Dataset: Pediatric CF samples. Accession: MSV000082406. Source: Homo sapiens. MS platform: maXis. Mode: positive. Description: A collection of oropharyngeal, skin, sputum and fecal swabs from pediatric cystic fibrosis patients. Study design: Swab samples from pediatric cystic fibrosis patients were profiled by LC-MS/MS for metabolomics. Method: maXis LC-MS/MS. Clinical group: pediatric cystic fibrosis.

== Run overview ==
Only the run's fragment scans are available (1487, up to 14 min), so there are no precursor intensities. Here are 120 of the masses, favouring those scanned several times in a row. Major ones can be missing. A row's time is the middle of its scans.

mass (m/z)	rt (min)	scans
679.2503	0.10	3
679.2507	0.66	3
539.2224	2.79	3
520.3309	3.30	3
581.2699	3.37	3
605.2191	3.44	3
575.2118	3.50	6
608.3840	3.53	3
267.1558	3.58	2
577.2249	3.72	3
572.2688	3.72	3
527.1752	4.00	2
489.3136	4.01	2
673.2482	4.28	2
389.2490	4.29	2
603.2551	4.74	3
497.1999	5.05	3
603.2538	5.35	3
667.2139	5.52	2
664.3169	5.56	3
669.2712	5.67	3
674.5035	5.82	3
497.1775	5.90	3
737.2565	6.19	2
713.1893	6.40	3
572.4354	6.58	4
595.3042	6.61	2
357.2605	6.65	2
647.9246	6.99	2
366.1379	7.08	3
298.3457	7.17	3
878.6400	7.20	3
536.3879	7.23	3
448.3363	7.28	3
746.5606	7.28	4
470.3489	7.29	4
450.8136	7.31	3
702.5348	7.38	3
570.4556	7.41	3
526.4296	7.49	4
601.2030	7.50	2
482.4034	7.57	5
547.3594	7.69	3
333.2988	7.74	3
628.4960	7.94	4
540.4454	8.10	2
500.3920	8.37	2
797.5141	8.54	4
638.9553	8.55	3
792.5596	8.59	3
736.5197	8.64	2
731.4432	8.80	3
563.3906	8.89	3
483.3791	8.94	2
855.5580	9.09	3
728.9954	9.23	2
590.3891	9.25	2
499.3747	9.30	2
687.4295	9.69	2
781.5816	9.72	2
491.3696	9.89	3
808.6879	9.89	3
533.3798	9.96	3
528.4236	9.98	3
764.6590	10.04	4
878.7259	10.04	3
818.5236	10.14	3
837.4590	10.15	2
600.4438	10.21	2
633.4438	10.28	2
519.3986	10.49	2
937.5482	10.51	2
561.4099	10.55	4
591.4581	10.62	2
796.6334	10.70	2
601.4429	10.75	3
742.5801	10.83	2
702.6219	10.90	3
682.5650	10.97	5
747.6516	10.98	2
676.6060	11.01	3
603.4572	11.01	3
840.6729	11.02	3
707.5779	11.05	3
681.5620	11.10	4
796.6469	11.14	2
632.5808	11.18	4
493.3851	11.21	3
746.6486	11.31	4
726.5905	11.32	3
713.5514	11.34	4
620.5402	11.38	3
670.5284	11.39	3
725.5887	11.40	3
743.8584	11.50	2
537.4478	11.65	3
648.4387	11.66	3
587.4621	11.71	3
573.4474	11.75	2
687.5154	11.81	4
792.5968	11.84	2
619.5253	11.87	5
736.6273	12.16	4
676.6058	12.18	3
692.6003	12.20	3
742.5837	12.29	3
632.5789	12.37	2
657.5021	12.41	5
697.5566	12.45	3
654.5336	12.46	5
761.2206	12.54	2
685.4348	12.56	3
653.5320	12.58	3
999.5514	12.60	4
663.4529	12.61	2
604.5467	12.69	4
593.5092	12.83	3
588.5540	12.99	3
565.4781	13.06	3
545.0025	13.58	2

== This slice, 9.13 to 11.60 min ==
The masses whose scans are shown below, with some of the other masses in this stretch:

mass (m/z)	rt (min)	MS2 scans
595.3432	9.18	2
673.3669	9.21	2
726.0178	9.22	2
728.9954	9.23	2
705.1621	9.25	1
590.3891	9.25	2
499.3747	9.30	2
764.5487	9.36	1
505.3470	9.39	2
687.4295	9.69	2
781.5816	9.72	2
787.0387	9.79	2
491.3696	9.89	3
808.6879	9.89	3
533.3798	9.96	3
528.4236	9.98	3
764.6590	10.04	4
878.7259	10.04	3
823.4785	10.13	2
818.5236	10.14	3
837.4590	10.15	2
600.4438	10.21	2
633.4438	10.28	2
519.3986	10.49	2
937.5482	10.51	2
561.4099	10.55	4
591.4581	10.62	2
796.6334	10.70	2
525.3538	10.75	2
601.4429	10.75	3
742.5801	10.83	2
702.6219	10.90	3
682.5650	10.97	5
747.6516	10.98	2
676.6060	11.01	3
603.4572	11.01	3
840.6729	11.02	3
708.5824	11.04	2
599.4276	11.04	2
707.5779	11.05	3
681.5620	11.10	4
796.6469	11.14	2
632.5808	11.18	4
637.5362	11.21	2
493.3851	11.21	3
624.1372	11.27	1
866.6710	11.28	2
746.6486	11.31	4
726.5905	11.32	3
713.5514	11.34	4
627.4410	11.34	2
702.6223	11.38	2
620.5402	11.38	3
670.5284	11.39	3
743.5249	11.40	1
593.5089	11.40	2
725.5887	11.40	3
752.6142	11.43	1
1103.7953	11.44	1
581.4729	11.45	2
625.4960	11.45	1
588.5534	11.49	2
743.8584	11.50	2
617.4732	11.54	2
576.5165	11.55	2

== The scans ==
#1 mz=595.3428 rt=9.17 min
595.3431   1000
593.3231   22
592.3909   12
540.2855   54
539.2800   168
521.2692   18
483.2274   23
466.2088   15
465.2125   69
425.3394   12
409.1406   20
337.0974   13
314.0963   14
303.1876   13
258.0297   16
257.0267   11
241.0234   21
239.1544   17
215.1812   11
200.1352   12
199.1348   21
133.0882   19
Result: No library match. No formula scored well. Neutral losses: C4H8 to 539.2800.

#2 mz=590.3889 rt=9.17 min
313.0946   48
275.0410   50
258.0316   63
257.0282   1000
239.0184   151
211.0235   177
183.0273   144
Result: Tentative composition C30H56NO10+.
Assigned peaks: 183.0273 = C8H7O5+ | 211.0235 = C9H7O6+ | 239.0184 = C10H7O7+ | 257.0282 = C10H9O8+

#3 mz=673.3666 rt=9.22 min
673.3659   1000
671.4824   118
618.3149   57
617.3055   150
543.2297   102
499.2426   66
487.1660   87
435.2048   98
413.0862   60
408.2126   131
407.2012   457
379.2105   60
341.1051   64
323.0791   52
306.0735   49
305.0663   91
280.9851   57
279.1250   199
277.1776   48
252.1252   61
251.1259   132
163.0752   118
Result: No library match. No formula scored well. Neutral losses: C4H8 to 617.3055.

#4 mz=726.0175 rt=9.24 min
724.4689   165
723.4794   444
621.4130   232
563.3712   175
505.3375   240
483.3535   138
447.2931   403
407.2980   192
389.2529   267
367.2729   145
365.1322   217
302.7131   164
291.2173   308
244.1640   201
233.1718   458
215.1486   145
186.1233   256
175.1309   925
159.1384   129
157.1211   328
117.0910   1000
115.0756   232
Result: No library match. No formula scored well. Small ions: 117.0910 C6H13O2+, 115.0756 C6H11O2+.

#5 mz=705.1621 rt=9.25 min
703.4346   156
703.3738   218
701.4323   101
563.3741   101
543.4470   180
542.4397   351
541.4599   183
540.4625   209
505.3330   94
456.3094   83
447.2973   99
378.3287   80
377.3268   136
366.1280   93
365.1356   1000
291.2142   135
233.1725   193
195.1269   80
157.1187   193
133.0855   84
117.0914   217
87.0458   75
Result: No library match. No formula scored well. Small ions: 133.0855 C6H13O3+, 117.0914 C6H13O2+.

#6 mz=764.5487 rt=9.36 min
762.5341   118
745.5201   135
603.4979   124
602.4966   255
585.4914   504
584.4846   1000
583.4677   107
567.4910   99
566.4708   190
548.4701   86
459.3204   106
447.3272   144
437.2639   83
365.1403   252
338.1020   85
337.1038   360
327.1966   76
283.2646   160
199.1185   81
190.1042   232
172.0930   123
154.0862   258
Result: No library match. No formula scored well. Neutral losses: C6H10O5 to 602.4966, C6H12O6 to 584.4846. Small ions: 154.0862 C8H12NO2+.

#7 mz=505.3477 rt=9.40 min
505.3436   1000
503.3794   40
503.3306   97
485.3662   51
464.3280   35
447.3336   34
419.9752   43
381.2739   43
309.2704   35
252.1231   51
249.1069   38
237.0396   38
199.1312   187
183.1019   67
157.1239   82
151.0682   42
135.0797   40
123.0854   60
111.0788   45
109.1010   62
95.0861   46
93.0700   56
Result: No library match. No formula scored well. Small ions: 109.1010 C8H13+, 95.0861 C7H11+, 93.0700 C7H9+.

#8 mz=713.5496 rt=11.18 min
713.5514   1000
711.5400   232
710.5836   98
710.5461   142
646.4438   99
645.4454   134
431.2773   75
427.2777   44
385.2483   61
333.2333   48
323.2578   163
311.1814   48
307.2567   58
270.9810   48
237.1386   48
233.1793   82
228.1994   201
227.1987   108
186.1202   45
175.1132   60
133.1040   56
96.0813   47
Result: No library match. No formula scored well. Small ions: 96.0813 C6H10N+.

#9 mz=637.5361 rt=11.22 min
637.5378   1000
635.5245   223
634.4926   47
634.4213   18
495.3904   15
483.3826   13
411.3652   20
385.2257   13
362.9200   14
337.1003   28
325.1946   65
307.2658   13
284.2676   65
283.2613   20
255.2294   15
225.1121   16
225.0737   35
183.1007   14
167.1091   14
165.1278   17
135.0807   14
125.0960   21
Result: Tentative composition C39H73O6+. This scan alone may not settle the call.

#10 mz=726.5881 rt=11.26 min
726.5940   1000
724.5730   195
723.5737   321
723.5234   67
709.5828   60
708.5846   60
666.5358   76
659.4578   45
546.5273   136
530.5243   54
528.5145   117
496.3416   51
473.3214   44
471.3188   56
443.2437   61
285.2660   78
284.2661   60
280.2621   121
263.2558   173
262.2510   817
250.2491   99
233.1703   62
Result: C42H80NO8+; most likely C42H79NO8 as [M+H]+. No structure assigned. Class: Sphingolipids.
Assigned peaks: 262.2510 = C18H32N+ | 280.2621 = C18H34NO+ | 528.5145 = C36H66NO+ | 726.5940 = C42H80NO8+ precursor

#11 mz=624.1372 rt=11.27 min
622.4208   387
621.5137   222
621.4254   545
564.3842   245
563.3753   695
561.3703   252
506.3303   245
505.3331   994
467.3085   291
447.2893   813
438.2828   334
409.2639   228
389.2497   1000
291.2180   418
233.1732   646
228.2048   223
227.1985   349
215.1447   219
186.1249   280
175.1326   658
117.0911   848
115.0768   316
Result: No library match. No formula scored well. Small ions: 117.0911 C6H13O2+.

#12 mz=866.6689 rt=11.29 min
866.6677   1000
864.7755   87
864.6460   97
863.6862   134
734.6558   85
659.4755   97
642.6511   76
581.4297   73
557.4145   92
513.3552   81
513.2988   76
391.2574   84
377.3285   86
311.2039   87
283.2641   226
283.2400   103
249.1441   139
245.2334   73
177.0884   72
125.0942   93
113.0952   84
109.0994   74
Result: Tentative composition C48H93NNaO10+. This ion alone may not settle the call.

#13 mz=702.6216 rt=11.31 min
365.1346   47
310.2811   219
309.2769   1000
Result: Tentative composition C41H84NO7+.
Assigned peaks: 309.2769 = C20H37O2+

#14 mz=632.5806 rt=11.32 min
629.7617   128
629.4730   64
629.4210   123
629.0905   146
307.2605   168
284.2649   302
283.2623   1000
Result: Tentative composition C37H78NO6+.
Possible structures for C37H74O6 [M+NH4]+ (probability): CCCCCCCCCCCCCCCC(=O)OCCOCCOCCOCCOCCCCCCCCCCCCC 49% | not listed 51%
Assigned peaks: 283.2623 = C18H35O2+

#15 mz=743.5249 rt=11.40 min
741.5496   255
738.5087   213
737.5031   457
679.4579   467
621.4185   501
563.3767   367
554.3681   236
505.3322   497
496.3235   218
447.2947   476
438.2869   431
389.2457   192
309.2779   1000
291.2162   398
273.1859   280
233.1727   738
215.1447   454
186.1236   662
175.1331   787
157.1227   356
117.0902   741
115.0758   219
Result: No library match. No formula scored well. Small ions: 157.1227 C9H17O2+, 115.0758 C6H11O2+.

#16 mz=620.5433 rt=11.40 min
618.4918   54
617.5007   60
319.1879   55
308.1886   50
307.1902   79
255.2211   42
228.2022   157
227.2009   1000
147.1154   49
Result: Tentatively CCCCCCCCCCCCCOCCOCCOCCOCCOCCOC(=O)CCCCCCCCCCC or a related isomer (C35H70O7, [M+NH4]+).
Assigned peaks: 147.1154 = C11H15+ | 227.2009 = C14H27O2+

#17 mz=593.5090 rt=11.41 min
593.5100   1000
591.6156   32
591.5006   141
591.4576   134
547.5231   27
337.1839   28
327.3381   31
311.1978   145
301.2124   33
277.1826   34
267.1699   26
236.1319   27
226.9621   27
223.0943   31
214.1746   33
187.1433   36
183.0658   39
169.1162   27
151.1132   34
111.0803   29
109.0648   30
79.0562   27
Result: Tentative composition C35H70NaO5+. This ion alone may not settle the call.

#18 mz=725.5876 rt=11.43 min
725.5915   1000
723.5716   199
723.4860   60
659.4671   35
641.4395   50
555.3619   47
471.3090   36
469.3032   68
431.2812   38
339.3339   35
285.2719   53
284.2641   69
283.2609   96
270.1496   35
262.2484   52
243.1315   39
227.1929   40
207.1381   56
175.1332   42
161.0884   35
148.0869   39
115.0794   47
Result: Tentative composition C41H82NaO8+. This ion alone may not settle the call.

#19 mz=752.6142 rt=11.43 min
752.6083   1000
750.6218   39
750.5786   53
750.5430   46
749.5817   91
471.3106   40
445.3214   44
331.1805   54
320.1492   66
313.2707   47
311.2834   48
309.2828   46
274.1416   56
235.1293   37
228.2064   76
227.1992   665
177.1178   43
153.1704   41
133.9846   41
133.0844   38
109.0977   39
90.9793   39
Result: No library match. No formula scored well.

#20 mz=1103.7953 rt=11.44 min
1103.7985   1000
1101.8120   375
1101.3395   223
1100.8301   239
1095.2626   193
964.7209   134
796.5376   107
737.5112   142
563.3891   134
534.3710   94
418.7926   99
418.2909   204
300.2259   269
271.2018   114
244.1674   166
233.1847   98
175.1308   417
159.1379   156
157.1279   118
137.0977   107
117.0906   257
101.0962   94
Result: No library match. No formula scored well. Small ions: 159.1379 C9H19O2+, 117.0906 C6H13O2+, 101.0962 C6H13O+.

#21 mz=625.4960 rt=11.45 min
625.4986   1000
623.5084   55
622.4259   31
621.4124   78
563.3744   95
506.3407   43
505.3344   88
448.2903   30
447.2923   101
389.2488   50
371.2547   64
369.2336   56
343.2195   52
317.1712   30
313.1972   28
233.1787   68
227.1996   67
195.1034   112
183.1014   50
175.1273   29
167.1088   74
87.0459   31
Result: Elutes with scan 16, and together they fit one molecule, C35H70O7, as [M+NH4]+ there and [M+Na]+ here. So this ion is probably C35H70NaO7+.

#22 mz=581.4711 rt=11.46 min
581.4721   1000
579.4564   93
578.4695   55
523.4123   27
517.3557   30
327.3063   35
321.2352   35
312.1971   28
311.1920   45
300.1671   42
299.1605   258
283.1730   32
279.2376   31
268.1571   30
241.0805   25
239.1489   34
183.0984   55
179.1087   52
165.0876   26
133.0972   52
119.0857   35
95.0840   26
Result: Tentative composition C33H66NaO6+. This ion alone may not settle the call.

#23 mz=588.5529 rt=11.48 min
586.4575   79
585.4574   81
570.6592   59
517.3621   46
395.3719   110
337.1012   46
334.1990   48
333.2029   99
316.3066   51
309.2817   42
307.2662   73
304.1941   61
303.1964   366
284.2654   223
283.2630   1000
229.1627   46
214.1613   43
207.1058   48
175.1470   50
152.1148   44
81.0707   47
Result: C35H74NO5+; most likely C35H70O5 as [M+NH4]+. No structure assigned. This scan alone may not settle the call.
Possible structures for C35H70O5 [M+NH4]+ (probability): 2-[2-(2-tridecoxyethoxy)ethoxy]ethyl hexadecanoate, CCCCCCCCCCCCCCCC(=O)OCCOCCOCCOCCCCCCCCCCCCC 42% | not listed 58%
Assigned peaks: 175.1470 = C13H19+ | 283.2630 = C18H35O2+

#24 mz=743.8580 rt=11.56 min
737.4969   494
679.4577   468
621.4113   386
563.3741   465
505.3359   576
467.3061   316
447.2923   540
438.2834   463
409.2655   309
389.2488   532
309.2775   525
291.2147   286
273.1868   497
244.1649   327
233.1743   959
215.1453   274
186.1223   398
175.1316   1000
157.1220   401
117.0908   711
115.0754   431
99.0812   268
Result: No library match. No formula scored well. Small ions: 157.1220 C9H17O2+, 117.0908 C6H13O2+, 115.0754 C6H11O2+.

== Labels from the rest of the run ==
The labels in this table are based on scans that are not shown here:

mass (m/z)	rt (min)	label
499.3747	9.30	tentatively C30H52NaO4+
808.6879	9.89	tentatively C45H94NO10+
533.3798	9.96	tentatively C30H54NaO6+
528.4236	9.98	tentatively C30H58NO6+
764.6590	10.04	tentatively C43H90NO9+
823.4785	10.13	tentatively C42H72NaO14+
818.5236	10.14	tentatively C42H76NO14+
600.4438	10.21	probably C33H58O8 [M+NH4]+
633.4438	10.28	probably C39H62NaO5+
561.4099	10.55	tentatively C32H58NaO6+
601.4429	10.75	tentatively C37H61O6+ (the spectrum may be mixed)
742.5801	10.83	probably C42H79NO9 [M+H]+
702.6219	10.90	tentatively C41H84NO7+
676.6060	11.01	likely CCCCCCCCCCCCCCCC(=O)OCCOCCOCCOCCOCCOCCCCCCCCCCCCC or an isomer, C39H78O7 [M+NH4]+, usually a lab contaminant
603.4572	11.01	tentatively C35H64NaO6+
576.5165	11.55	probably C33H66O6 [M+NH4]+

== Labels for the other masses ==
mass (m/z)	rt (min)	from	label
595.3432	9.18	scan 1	unknown
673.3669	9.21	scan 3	unknown
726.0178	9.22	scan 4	unknown
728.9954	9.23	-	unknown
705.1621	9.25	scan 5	unknown
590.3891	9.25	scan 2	tentatively C30H56NO10+
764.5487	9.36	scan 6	unknown
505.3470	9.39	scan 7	unknown
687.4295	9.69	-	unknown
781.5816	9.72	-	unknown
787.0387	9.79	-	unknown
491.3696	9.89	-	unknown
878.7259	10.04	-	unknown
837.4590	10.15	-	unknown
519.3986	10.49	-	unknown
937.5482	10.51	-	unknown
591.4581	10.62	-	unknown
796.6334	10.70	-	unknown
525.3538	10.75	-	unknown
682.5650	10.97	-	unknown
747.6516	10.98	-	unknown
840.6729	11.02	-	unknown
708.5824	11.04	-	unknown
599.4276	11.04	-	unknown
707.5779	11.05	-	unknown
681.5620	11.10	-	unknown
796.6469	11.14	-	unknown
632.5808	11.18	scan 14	tentatively C37H78NO6+
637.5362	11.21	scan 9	tentatively C39H73O6+
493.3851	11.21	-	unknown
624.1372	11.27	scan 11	unknown
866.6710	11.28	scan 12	tentatively C48H93NNaO10+
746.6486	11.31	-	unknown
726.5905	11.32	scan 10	probably C42H79NO8 [M+H]+
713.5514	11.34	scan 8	unknown
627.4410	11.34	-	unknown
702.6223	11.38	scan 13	tentatively C41H84NO7+
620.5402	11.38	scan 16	tentatively CCCCCCCCCCCCCOCCOCCOCCOCCOCCOC(=O)CCCCCCCCCCC or an isomer, C35H70O7 [M+NH4]+, usually a lab contaminant
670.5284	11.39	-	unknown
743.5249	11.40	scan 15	unknown
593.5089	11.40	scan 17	tentatively C35H70NaO5+
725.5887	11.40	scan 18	tentatively C41H82NaO8+
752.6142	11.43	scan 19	unknown
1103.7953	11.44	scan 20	unknown
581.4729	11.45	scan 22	tentatively C33H66NaO6+
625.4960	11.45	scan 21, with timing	probably [M+Na]+ of the molecule that gives 620.5402 (C35H70O7), usually a lab contaminant
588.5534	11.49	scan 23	probably C35H70O5 [M+NH4]+
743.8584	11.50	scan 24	unknown
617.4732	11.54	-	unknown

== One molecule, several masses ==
- At 11.38 min, 2 masses probably come from one molecule, tentatively CCCCCCCCCCCCCOCCOCCOCCOCCOCCOC(=O)CCCCCCCCCCC or an isomer (C35H70O7), usually a lab contaminant: 620.5402 [M+NH4]+ and 625.4960 [M+Na]+.